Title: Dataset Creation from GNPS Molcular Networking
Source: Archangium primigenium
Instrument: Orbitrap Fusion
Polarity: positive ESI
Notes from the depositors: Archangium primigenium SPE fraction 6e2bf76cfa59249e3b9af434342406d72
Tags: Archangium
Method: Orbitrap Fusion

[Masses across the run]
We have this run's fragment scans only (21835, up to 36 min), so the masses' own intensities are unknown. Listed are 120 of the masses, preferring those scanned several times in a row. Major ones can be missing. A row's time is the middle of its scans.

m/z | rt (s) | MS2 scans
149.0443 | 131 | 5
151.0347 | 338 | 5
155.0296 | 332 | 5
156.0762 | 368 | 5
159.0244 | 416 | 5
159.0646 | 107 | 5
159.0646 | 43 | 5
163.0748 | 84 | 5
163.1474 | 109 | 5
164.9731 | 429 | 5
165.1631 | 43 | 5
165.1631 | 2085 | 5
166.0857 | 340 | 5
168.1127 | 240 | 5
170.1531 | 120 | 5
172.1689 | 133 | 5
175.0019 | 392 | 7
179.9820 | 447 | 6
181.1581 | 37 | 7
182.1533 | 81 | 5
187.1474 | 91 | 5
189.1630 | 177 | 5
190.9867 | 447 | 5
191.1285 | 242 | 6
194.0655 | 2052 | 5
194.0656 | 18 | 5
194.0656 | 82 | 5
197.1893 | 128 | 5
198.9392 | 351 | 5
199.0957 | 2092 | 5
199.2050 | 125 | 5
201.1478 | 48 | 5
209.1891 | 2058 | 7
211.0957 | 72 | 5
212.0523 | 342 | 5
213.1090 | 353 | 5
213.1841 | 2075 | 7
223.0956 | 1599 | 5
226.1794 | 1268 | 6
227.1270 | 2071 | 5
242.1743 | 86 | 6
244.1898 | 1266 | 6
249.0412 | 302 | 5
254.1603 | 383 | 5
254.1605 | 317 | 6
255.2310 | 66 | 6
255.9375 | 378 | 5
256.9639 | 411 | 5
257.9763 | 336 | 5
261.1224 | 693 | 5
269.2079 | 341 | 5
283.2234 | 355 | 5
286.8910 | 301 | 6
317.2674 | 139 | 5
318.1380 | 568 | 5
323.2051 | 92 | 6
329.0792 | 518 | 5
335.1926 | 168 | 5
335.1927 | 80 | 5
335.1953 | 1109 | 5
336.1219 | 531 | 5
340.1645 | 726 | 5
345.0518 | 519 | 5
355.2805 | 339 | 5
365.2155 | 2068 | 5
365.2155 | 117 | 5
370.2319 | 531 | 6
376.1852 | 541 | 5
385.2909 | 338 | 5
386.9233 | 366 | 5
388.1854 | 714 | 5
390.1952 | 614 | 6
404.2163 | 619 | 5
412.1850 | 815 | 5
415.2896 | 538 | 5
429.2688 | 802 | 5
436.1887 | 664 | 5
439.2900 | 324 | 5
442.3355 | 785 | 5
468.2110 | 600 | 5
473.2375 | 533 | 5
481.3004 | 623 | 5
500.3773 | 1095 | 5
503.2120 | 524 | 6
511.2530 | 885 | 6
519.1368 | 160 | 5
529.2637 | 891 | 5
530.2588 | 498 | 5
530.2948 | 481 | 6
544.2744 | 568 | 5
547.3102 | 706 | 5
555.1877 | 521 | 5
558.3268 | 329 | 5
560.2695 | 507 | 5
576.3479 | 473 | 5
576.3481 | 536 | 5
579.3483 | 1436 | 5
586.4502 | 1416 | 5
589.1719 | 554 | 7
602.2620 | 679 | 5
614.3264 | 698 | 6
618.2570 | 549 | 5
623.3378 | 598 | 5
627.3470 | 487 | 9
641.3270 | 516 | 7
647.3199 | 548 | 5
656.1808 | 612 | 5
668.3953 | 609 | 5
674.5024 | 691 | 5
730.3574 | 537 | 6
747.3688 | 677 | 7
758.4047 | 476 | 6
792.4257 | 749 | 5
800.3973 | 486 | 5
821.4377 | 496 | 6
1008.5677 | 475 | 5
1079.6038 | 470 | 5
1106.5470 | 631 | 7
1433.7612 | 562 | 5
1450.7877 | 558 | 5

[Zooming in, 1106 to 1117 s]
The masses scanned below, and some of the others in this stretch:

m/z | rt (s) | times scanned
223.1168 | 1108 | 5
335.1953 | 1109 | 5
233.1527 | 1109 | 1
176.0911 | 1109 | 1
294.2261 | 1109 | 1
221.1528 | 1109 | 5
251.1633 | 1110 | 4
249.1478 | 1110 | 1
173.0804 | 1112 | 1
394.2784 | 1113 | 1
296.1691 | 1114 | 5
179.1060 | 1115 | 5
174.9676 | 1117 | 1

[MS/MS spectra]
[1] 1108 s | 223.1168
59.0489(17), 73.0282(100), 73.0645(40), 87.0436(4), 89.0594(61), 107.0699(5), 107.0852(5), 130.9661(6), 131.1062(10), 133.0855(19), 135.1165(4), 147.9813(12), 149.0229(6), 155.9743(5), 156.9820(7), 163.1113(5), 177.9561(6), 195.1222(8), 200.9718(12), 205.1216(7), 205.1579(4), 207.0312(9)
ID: [M+H]+ of C9H18O6; best candidate, uncertain: 2-[2-[2-(2-hydroxyethoxy)ethoxy]ethoxy]ethyl formate, O=COCCOCCOCCOCCO. Estimated probability 0.50.
Chance of each structure for C9H18O6 [M+H]+:
2-[2-[2-(2-hydroxyethoxy)ethoxy]ethoxy]ethyl formate, O=COCCOCCOCCOCCO 0.50
none of these 0.50

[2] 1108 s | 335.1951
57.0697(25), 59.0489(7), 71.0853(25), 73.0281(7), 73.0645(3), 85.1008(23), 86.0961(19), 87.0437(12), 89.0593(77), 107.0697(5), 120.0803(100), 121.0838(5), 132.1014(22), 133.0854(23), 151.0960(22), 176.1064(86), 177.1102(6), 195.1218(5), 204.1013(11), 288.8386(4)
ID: C18H27N2O4+; most likely C18H26N2O4 as [M+H]+. No structure assigned. Estimated probability 1.00.

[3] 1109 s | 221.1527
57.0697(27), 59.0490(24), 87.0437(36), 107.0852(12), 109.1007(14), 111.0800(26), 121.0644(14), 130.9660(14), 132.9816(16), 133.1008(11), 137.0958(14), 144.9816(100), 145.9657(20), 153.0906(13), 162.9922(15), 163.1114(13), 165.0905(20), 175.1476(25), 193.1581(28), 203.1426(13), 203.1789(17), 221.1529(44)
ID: C14H21O2+; most likely C14H20O2 as [M+H]+. No structure assigned. Estimated probability 0.90.

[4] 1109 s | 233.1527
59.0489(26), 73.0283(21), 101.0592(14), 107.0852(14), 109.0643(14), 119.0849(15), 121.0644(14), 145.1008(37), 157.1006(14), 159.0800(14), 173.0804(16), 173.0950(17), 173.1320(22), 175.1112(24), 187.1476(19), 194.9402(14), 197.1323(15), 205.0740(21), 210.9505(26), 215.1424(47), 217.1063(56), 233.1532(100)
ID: Ion formula C15H21O2+; adduct and structure open. Estimated probability 1.00.

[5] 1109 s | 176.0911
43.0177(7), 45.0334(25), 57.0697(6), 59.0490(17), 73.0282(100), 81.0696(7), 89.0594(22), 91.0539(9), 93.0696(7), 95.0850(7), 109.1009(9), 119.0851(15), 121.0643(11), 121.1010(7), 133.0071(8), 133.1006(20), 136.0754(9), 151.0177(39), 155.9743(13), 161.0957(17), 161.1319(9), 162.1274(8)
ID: Ion formula C7H14NO4+; adduct and structure open. Estimated probability 0.99.

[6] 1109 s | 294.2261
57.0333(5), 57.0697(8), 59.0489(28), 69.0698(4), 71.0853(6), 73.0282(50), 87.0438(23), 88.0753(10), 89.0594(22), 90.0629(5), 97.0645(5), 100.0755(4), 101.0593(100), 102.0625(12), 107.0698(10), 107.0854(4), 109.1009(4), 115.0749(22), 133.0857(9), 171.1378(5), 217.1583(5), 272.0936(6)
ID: C14H32NO5+; most likely C14H28O5 as [M+NH4]+. No structure assigned. Estimated probability 0.97.

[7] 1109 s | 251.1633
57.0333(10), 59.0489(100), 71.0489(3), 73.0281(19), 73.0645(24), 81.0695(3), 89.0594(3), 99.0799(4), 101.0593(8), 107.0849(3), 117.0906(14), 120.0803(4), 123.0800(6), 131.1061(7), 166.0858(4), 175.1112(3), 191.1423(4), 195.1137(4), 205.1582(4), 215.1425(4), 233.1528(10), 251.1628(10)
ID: Ion formula C15H23O3+; adduct and structure open. Estimated probability 1.00.

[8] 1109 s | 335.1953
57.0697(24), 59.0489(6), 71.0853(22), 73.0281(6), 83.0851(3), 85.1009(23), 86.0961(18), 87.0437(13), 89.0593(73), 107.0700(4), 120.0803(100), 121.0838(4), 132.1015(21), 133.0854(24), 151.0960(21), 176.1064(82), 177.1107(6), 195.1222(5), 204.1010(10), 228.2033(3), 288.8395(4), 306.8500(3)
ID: C18H27N2O4+; most likely C18H26N2O4 as [M+H]+. No structure assigned. Estimated probability 1.00.

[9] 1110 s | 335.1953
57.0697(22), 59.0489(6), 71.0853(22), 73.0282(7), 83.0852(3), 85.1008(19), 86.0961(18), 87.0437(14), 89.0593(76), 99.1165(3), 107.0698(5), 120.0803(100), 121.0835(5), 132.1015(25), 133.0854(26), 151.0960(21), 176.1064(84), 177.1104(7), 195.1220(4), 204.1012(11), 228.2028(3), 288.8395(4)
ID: C18H27N2O4+; most likely C18H26N2O4 as [M+H]+. No structure assigned. Estimated probability 1.00.

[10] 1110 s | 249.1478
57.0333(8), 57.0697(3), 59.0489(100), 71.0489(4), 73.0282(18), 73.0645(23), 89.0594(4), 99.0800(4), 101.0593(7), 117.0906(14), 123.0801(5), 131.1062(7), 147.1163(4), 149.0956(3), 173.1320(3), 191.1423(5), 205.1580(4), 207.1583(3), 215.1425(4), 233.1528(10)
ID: Ion formula C15H21O3+; adduct and structure open. Estimated probability 1.00.

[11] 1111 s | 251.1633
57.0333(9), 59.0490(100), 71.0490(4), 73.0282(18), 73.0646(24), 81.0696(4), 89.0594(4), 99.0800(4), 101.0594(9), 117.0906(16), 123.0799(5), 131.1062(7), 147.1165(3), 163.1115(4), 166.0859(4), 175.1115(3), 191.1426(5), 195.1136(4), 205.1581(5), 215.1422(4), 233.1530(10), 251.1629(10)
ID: Ion formula C15H23O3+; adduct and structure open. Estimated probability 1.00.

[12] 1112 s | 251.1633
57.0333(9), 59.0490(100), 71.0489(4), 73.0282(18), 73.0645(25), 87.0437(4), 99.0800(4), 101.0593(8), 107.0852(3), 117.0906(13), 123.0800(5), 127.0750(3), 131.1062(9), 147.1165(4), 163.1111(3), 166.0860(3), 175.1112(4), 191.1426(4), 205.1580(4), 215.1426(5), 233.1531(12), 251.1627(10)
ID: Ion formula C15H23O3+; adduct and structure open. Estimated probability 1.00.

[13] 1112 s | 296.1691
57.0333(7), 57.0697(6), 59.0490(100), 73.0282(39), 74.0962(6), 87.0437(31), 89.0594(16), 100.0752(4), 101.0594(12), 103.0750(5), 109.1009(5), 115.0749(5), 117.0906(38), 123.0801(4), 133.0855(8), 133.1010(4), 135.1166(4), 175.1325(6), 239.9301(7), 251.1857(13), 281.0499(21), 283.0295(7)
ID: C12H26NO7+; most likely C12H22O7 as [M+NH4]+. No structure assigned. Estimated probability 0.94.

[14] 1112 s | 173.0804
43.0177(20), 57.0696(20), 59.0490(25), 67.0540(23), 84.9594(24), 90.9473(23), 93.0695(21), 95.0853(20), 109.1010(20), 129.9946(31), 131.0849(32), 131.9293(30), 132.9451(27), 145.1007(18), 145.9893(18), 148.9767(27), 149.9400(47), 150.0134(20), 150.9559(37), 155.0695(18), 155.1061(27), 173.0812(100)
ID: Best ion formula, uncertain: C8H13O4+. This spectrum alone may not be enough to confirm it.

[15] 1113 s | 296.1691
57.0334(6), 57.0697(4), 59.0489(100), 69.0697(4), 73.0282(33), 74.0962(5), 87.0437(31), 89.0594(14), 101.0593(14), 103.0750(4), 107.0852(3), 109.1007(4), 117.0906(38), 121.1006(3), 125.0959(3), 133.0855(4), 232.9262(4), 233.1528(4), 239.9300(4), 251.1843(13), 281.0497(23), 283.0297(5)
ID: C12H26NO7+; most likely C12H22O7 as [M+NH4]+. No structure assigned. Estimated probability 0.94.

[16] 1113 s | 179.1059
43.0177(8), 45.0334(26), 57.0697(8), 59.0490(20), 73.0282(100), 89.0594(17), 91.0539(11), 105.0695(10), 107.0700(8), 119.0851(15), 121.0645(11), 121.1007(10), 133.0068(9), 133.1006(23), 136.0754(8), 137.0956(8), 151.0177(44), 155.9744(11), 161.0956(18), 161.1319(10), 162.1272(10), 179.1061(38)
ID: C11H15O2+; most likely C11H14O2 as [M+H]+. No structure assigned. Estimated probability 0.95.

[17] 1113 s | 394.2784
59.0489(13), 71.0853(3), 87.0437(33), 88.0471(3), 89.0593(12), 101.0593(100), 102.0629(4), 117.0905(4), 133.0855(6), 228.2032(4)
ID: C19H40NO7+; most likely C19H36O7 as [M+NH4]+. No structure assigned. Estimated probability 0.83.

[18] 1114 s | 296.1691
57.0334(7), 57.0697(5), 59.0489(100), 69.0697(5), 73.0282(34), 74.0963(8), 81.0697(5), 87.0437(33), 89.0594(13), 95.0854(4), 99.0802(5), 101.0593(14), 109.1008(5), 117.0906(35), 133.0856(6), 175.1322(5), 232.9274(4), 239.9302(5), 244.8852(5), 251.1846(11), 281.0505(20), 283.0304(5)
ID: C12H26NO7+; most likely C12H22O7 as [M+NH4]+. No structure assigned. Estimated probability 0.95.

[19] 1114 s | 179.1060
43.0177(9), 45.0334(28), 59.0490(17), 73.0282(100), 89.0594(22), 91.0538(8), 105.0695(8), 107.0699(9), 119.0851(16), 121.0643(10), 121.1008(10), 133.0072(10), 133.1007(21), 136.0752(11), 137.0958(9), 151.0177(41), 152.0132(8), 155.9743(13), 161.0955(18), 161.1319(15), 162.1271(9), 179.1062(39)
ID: C11H15O2+; most likely C11H14O2 as [M+H]+. No structure assigned. Estimated probability 0.95.

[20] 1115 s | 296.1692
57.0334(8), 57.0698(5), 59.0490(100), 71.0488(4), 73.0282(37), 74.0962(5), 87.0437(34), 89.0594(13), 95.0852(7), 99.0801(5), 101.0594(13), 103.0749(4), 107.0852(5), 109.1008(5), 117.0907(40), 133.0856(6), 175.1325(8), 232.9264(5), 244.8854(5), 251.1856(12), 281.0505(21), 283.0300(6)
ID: C12H26NO7+; most likely C12H22O7 as [M+NH4]+. No structure assigned. Estimated probability 0.95.

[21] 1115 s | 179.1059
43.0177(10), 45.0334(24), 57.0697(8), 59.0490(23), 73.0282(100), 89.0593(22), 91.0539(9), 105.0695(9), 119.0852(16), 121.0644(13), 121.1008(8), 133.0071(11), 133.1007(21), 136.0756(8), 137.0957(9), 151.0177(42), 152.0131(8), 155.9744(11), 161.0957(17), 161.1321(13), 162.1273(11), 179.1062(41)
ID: C11H15O2+; most likely C11H14O2 as [M+H]+. No structure assigned. Estimated probability 0.95.

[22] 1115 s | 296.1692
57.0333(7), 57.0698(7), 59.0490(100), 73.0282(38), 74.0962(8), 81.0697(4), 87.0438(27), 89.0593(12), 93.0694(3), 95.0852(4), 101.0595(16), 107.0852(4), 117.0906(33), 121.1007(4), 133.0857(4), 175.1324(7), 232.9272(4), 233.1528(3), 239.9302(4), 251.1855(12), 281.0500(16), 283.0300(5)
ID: C12H26NO7+; most likely C12H22O7 as [M+NH4]+. No structure assigned. Estimated probability 0.94.

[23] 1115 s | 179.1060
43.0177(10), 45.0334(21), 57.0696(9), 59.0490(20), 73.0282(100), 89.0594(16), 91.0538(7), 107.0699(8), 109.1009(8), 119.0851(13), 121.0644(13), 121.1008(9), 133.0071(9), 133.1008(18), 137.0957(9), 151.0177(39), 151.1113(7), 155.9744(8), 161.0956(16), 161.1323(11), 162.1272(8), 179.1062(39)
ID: C11H15O2+; most likely C11H14O2 as [M+H]+. No structure assigned. Estimated probability 0.95.

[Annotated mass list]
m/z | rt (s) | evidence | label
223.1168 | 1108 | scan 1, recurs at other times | tentatively 2-[2-[2-(2-hydroxyethoxy)ethoxy]ethoxy]ethyl formate, C9H18O6 [M+H]+, usually a lab contaminant (perhaps background, or a peak's tail)
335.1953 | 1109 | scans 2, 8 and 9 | probably C18H26N2O4 [M+H]+
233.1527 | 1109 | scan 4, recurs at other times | C15H21O2+ (perhaps background, or a peak's tail)
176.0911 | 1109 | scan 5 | C7H14NO4+
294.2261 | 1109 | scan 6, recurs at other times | probably C14H28O5 [M+NH4]+ (perhaps background, or a peak's tail)
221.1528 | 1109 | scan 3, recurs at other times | probably C14H20O2 [M+H]+ (perhaps background, or a peak's tail)
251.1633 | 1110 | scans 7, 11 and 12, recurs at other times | C15H23O3+ (perhaps background, or a peak's tail)
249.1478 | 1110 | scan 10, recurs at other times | C15H21O3+ (perhaps background, or a peak's tail)
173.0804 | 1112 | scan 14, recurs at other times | tentatively C8H13O4+ (perhaps background, or a peak's tail)
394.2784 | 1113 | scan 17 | probably C19H36O7 [M+NH4]+
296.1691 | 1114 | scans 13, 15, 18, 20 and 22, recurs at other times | probably C12H22O7 [M+NH4]+ (perhaps background, or a peak's tail)
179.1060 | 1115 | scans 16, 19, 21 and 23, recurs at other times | probably C11H14O2 [M+H]+ (perhaps background, or a peak's tail)
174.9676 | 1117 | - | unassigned